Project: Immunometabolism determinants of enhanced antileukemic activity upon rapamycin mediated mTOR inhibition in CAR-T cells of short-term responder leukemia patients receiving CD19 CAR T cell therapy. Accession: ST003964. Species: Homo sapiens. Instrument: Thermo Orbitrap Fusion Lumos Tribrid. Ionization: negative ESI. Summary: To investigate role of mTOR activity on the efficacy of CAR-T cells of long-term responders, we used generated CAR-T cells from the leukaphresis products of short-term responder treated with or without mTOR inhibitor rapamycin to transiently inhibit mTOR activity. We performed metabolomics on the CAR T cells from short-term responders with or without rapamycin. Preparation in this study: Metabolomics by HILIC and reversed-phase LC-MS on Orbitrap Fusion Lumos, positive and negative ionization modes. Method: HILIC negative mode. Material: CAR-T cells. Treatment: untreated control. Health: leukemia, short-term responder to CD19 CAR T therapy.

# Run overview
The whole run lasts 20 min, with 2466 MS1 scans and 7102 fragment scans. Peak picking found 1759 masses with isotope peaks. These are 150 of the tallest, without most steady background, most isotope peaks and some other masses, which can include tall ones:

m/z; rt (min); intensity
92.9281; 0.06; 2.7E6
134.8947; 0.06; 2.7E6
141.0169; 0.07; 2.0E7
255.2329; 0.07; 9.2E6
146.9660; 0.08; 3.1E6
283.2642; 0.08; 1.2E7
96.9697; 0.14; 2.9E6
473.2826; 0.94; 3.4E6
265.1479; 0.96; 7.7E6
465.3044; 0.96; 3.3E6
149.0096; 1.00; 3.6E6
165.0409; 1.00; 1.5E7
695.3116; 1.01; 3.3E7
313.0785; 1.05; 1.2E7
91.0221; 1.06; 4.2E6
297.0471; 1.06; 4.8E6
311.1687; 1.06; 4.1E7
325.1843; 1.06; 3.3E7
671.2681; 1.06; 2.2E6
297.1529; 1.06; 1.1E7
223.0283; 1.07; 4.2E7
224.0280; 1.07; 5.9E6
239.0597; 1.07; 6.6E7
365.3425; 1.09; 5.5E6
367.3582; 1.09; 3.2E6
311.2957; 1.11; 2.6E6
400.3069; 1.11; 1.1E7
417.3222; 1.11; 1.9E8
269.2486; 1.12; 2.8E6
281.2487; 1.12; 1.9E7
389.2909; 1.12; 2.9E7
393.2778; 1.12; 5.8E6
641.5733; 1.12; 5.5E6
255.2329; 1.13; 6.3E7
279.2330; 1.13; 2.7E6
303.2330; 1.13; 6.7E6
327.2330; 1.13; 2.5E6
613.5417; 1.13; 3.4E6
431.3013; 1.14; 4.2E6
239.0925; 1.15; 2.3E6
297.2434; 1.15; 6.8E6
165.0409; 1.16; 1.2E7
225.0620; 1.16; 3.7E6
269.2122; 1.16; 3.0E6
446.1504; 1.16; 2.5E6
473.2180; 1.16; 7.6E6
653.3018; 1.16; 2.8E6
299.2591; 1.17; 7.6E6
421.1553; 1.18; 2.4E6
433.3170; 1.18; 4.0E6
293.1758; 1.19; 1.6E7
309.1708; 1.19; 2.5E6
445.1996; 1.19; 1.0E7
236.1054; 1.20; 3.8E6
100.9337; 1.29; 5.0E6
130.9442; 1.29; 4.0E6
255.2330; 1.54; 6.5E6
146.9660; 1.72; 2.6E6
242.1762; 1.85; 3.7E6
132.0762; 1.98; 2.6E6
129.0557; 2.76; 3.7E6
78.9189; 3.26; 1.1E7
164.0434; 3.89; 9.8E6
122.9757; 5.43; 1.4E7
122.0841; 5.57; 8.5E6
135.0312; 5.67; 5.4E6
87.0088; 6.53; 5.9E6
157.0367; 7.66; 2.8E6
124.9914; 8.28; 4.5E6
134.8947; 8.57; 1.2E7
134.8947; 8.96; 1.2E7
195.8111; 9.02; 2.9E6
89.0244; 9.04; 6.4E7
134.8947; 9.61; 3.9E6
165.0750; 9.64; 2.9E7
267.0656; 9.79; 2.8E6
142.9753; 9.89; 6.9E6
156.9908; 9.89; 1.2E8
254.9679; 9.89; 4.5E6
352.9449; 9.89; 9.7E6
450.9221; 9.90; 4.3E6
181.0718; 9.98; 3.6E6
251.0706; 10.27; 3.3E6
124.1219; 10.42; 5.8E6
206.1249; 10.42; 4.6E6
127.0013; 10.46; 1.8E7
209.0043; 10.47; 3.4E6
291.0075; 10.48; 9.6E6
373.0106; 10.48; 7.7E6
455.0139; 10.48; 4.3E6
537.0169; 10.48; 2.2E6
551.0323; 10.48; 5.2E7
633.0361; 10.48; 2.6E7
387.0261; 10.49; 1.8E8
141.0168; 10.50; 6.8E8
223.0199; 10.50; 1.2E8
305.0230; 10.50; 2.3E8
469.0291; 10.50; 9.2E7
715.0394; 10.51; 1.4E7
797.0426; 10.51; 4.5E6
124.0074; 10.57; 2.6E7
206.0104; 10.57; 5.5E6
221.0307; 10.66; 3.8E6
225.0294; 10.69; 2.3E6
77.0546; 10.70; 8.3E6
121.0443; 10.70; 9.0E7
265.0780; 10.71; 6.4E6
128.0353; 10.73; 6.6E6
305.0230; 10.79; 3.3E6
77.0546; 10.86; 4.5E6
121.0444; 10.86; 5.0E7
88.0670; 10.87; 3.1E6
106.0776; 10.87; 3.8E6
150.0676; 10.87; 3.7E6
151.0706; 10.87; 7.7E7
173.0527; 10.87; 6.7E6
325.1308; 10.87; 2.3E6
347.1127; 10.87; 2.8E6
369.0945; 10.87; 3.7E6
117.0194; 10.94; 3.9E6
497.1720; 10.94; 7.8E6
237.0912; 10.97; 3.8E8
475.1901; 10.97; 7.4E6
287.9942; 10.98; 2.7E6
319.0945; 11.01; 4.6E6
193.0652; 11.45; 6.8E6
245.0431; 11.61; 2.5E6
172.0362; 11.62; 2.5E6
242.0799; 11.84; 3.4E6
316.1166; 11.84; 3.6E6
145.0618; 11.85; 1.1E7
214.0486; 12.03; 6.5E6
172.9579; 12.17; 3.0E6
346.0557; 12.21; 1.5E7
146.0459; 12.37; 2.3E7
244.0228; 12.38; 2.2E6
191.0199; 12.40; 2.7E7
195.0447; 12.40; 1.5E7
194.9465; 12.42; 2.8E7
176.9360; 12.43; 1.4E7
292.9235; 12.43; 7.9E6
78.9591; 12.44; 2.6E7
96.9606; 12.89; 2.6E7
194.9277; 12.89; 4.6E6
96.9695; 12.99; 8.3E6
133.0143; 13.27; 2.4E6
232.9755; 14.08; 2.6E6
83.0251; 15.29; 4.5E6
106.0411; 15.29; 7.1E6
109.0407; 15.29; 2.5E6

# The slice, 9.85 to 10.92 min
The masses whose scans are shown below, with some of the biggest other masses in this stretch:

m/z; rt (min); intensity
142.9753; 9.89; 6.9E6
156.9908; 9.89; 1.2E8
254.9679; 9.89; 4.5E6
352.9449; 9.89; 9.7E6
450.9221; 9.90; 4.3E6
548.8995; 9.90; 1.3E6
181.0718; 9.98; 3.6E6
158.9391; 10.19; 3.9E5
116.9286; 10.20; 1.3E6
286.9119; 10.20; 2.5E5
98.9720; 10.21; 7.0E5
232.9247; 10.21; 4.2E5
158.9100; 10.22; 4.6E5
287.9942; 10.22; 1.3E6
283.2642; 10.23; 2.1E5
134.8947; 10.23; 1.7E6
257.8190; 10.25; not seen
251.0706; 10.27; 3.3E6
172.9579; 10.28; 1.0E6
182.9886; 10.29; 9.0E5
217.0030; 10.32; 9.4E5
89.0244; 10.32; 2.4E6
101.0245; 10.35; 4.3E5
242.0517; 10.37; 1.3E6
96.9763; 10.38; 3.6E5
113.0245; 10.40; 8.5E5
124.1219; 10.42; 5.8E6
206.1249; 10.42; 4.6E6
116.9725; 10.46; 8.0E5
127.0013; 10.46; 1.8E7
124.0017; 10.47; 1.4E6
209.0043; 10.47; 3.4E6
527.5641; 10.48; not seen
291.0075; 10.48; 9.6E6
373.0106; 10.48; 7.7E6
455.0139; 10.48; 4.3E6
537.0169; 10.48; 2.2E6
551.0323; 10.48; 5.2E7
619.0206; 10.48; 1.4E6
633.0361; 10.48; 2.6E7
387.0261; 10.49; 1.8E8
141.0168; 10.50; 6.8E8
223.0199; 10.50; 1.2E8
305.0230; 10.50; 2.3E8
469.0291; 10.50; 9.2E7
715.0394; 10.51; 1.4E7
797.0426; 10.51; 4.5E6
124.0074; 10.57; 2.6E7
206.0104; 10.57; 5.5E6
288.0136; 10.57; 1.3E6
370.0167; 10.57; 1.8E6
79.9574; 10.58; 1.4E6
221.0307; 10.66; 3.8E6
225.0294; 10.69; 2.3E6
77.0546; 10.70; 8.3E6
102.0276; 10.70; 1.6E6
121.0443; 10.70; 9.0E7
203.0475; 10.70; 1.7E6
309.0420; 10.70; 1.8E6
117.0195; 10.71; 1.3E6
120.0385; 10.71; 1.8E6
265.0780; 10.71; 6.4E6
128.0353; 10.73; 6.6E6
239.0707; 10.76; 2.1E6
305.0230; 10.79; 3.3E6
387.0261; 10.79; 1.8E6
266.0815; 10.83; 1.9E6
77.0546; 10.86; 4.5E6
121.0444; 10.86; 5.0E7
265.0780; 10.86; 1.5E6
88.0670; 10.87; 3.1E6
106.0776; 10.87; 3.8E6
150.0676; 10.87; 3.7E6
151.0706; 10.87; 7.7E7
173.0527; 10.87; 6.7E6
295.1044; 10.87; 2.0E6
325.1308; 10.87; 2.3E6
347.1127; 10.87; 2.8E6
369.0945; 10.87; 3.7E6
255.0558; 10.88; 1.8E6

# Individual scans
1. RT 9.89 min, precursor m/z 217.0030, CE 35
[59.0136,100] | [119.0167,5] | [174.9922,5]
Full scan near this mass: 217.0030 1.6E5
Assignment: Fragments with one fitting formula: 59.0136 C2H3O2-. Ranked ion formulas (unconfirmed): C4H11O6P2- 0.29.

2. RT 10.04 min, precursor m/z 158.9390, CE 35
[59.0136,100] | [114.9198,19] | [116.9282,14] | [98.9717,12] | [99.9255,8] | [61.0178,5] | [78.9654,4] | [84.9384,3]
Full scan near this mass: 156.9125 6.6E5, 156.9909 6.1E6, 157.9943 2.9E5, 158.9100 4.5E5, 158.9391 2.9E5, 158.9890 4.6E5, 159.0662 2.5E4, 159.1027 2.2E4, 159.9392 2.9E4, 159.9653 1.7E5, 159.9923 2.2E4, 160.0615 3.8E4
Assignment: Likely inorganic or metal-containing ion. This scan alone may not settle the call. The spectrum may be mixed.

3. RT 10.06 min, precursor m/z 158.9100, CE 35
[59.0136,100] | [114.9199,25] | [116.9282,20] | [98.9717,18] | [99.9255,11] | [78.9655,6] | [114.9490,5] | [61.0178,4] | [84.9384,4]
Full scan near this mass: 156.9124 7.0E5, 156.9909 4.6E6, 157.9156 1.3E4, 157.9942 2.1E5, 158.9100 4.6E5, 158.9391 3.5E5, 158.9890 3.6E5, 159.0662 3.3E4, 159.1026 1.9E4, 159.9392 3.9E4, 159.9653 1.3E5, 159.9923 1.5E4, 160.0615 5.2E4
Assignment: Likely inorganic or metal-containing ion. The spectrum may be mixed.

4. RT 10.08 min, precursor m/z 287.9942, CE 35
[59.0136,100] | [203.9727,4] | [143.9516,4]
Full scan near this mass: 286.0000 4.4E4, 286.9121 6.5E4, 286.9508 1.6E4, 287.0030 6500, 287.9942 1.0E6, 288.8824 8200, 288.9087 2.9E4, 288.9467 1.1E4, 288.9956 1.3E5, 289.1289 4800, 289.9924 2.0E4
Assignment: Fragments with one fitting formula: 59.0136 C2H3O2-. Ranked ion formulas (unconfirmed): C8H8N3O5P2- 0.37.

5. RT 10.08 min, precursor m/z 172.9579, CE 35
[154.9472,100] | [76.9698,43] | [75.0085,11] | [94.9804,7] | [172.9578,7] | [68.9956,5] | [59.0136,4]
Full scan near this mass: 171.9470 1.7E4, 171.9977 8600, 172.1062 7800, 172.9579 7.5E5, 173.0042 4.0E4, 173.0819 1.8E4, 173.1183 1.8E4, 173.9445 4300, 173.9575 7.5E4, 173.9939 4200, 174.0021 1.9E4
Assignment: Likely inorganic or metal-containing ion.

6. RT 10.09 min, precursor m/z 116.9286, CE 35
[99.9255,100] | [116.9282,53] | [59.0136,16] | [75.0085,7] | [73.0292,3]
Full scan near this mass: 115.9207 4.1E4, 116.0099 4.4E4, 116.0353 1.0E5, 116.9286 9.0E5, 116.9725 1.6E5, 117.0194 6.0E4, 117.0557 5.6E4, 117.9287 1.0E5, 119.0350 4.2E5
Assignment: No confident match or formula.

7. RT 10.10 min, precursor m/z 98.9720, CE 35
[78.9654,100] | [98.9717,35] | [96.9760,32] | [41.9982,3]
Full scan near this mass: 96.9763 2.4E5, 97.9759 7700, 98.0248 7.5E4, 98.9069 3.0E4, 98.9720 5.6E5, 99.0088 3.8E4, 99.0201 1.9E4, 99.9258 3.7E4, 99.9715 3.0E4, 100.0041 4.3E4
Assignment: Likely inorganic or metal-containing ion.

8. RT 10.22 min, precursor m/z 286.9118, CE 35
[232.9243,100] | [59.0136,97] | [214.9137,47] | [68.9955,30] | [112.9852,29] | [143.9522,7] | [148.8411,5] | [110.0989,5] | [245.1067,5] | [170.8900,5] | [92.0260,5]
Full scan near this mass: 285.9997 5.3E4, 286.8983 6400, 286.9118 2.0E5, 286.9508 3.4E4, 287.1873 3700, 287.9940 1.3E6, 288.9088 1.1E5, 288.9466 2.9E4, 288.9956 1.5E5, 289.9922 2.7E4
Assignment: Likely inorganic or metal-containing ion.

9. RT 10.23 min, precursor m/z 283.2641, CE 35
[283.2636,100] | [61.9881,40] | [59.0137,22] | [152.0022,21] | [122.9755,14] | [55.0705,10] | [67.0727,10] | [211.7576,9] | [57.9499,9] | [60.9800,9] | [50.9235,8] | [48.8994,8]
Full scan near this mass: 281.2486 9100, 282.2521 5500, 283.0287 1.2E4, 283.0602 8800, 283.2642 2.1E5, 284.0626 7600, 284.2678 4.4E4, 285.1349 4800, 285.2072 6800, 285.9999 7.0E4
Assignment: Tentative composition C18H35O2-.

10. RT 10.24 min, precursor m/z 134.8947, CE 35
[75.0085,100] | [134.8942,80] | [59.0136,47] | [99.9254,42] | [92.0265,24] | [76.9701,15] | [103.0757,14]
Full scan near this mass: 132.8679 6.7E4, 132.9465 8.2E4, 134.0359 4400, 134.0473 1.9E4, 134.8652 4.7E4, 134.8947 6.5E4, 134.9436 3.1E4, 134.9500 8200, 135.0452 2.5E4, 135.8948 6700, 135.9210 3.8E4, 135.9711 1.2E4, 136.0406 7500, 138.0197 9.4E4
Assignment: No confident match or formula. The spectrum may be mixed.

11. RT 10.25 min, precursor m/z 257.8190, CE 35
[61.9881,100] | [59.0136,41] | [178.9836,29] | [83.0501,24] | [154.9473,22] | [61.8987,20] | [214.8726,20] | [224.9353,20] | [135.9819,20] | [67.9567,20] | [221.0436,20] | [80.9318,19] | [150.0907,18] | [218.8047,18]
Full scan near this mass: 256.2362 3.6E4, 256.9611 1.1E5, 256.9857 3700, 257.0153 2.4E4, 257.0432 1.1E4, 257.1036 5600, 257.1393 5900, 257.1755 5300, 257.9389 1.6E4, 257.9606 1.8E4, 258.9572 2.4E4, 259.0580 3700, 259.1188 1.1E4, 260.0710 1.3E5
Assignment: Unassigned.

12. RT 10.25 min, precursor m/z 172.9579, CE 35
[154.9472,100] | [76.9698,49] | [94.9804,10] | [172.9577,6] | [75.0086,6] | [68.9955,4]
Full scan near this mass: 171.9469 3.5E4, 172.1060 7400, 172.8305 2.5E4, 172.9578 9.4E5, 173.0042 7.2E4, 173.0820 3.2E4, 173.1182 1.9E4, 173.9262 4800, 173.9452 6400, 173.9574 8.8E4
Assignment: Likely inorganic or metal-containing ion.

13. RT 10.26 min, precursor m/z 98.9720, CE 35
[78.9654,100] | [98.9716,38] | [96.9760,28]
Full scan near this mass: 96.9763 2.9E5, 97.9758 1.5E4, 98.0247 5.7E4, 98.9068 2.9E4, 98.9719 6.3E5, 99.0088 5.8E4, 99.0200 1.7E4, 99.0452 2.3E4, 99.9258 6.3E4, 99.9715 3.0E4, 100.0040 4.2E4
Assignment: Likely inorganic or metal-containing ion.

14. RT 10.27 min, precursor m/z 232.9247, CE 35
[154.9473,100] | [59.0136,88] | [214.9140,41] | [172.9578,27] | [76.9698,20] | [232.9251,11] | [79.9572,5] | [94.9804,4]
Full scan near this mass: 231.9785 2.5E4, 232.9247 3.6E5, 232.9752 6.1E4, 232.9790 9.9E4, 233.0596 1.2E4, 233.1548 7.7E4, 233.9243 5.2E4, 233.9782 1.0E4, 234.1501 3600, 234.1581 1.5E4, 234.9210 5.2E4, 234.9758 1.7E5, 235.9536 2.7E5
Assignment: Likely inorganic or metal-containing ion.

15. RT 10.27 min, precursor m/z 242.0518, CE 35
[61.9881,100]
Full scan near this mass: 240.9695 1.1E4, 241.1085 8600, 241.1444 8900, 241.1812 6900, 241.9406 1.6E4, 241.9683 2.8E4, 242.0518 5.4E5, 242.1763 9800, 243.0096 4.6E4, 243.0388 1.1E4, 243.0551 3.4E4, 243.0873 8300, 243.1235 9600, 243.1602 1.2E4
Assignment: Ion formula C6H12NO9-; adduct and structure open.

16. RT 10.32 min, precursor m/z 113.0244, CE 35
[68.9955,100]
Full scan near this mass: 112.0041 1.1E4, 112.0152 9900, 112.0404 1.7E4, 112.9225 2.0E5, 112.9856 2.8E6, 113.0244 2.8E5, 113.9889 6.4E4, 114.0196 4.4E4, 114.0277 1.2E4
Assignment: Likely formula C5H6O3 ([M-H]-, ion C5H5O3-). Some main peaks are unassigned, so the spectrum may be mixed. The spectrum may be mixed.

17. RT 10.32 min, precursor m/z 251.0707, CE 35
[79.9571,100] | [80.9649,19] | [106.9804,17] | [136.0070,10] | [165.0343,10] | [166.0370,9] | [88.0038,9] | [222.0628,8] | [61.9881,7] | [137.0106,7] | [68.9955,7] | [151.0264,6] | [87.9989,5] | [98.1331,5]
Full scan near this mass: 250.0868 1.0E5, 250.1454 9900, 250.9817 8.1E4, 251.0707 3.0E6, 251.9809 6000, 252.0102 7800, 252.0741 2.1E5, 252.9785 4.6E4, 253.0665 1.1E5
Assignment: Likely formula C8H16N2O5S ([M-H]-, ion C8H15N2O5S-).
Annotated peaks: m/z 165.0343 C4H9N2O3S- (C4H6O2 lost); m/z 136.0070 C3H6NO3S-; m/z 106.9804 C2H3O3S-; m/z 88.0038 C2H2NO3-; m/z 80.9649 HO3S-

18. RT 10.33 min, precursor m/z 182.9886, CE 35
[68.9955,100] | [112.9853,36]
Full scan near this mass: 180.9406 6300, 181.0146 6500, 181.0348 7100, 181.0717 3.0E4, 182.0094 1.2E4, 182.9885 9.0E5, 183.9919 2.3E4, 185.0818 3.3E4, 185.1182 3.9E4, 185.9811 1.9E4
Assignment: Ion formula C3HF6O2-; adduct and structure open.
Annotated peaks: m/z 112.9853 C2F3O2- (CHF3 lost); m/z 68.9955 CF3-

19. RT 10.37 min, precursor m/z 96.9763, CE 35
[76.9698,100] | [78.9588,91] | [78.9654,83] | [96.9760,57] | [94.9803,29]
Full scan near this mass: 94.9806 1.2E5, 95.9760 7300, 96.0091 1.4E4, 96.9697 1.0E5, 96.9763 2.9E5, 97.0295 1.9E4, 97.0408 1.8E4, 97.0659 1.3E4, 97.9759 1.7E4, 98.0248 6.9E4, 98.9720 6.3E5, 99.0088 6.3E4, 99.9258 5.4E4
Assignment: Likely inorganic or metal-containing ion.

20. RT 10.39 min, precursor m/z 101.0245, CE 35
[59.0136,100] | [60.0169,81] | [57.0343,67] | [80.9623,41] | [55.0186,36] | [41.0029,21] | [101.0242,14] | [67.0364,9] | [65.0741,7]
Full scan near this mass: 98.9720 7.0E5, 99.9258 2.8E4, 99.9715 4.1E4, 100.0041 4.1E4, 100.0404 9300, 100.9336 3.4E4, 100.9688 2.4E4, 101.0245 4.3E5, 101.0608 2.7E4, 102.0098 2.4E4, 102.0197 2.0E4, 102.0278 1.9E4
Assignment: Ion formula C4H5O3-; adduct and structure open.
Annotated peaks: m/z 101.0242 C4H5O3- precursor; m/z 59.0136 C2H3O2- (C2H2O lost); m/z 57.0343 C3H5O- (CO2 lost); m/z 55.0186 C3H3O- (CH2O2 lost); m/z 41.0029 C2HO- (C2H4O2 lost)

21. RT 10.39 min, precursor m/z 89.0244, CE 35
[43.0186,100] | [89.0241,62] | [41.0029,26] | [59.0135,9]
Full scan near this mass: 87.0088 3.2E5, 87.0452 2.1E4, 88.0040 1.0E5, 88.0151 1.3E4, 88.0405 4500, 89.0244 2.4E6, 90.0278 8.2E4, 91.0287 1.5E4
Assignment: Ion formula C3H5O3-; adduct and structure open.
Annotated peaks: m/z 89.0241 C3H5O3- precursor; m/z 59.0135 C2H3O2- (CH2O lost); m/z 43.0186 C2H3O- (CH2O2 lost); m/z 41.0029 C2HO- (CH4O2 lost)

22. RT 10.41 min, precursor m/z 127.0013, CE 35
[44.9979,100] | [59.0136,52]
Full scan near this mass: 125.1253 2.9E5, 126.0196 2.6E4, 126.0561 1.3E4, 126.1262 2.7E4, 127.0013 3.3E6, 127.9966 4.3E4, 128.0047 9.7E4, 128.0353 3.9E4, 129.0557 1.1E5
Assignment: Likely salt cluster ion: C3H4O4Na-.

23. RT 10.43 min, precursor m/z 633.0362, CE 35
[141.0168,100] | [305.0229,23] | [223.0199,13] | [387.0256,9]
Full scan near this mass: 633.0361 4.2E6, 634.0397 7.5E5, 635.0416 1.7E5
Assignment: Likely salt cluster ion: C16H24O16Na7-.

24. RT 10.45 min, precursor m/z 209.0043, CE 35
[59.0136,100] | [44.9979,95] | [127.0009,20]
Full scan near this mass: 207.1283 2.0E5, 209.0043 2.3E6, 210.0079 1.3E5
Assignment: Likely salt cluster ion: C5H7O6Na2-.

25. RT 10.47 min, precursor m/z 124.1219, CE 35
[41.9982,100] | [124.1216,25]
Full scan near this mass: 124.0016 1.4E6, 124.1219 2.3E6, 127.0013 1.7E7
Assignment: Likely inorganic or metal-containing ion. This scan alone may not settle the call.

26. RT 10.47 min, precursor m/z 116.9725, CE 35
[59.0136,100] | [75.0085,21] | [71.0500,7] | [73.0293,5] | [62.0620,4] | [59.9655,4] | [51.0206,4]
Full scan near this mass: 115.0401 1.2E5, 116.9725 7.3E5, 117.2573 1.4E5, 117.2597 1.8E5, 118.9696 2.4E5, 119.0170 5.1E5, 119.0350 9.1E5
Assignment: No annotation.

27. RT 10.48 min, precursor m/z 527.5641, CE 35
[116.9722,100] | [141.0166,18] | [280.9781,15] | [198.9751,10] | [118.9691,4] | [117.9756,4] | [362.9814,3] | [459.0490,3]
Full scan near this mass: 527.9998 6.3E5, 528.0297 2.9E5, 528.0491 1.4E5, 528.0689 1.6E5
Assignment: Likely inorganic or metal-containing ion.

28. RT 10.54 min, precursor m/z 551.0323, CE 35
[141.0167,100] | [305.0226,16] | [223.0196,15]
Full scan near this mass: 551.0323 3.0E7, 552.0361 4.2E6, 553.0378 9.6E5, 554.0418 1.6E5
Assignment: Likely salt cluster ion: C14H21O14Na6-.

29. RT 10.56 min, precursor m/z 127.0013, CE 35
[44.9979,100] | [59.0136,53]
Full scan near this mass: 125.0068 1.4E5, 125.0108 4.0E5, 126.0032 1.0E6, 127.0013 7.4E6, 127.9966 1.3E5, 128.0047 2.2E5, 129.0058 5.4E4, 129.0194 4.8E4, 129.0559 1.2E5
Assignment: Likely salt cluster ion: C3H4O4Na-.

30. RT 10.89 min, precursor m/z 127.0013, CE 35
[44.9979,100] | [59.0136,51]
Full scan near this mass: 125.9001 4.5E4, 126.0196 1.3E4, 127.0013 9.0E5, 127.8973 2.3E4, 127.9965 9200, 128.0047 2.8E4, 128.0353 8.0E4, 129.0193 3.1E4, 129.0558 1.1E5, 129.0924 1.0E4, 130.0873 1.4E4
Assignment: Likely salt cluster ion: C3H4O4Na-.

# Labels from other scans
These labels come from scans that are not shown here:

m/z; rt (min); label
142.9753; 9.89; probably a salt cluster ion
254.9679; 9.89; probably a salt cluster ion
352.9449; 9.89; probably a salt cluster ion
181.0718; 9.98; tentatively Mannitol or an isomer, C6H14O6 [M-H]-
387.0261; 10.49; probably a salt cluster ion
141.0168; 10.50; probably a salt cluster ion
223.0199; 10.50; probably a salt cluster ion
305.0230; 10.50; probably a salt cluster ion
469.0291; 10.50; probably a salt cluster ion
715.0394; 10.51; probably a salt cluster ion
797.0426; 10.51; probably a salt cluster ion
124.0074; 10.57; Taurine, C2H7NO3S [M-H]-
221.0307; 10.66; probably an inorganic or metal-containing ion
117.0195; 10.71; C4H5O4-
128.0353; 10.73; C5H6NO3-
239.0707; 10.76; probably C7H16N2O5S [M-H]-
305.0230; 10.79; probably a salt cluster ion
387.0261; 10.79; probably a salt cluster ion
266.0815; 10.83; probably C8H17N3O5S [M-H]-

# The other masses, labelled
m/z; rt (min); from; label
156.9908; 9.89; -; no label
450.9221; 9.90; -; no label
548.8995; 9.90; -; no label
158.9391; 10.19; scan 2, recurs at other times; probably an inorganic or metal-containing ion (perhaps background, or a peak's tail)
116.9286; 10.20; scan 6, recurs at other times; no label (perhaps background, or a peak's tail)
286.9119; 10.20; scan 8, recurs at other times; probably an inorganic or metal-containing ion (perhaps background, or a peak's tail)
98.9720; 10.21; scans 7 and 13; probably an inorganic or metal-containing ion
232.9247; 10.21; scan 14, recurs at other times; probably an inorganic or metal-containing ion (perhaps background, or a peak's tail)
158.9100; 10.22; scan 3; probably an inorganic or metal-containing ion
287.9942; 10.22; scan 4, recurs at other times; no label (perhaps background, or a peak's tail)
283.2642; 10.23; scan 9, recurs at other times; tentatively C18H35O2- (perhaps background, or a peak's tail)
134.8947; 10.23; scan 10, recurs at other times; no label (perhaps background, or a peak's tail)
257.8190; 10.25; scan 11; no label
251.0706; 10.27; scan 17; probably C8H16N2O5S [M-H]-
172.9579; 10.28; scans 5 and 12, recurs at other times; probably an inorganic or metal-containing ion (perhaps background, or a peak's tail)
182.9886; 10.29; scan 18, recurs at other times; C3HF6O2- (perhaps background, or a peak's tail)
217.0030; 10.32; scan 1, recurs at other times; no label (perhaps background, or a peak's tail)
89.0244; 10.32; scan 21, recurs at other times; C3H5O3- (perhaps background, or a peak's tail)
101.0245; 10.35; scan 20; C4H5O3-
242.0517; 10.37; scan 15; C6H12NO9-
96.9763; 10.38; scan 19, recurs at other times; probably an inorganic or metal-containing ion (perhaps background, or a peak's tail)
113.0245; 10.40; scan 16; probably C5H6O3 [M-H]- (the spectrum may be mixed)
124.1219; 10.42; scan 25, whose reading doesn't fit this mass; no label
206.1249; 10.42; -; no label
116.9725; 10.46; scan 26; no label
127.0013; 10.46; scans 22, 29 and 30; probably a salt cluster ion
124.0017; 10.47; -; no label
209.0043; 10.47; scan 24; probably a salt cluster ion
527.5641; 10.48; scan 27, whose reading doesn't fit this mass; no label
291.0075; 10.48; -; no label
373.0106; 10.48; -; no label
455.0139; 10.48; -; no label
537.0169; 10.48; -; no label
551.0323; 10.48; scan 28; probably a salt cluster ion
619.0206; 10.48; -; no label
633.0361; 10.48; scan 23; probably a salt cluster ion
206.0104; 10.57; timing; probably [M-H+CH3COONa]- of the molecule that gives 124.0074 (Taurine)
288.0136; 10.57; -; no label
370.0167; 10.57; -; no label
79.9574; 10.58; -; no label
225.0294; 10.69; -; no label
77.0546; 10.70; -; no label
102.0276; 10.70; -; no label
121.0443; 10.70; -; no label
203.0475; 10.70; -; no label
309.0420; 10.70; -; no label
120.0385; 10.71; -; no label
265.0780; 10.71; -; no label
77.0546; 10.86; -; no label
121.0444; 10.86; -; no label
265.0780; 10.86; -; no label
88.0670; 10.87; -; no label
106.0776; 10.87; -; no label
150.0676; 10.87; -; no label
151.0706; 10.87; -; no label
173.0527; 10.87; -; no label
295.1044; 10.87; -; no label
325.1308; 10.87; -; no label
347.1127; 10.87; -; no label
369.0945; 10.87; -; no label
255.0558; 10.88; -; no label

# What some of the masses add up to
- At 10.57 min, 2 masses probably come from one molecule, Taurine (C2H7NO3S): 124.0074 [M-H]- and 206.0104 [M-H+CH3COONa]-.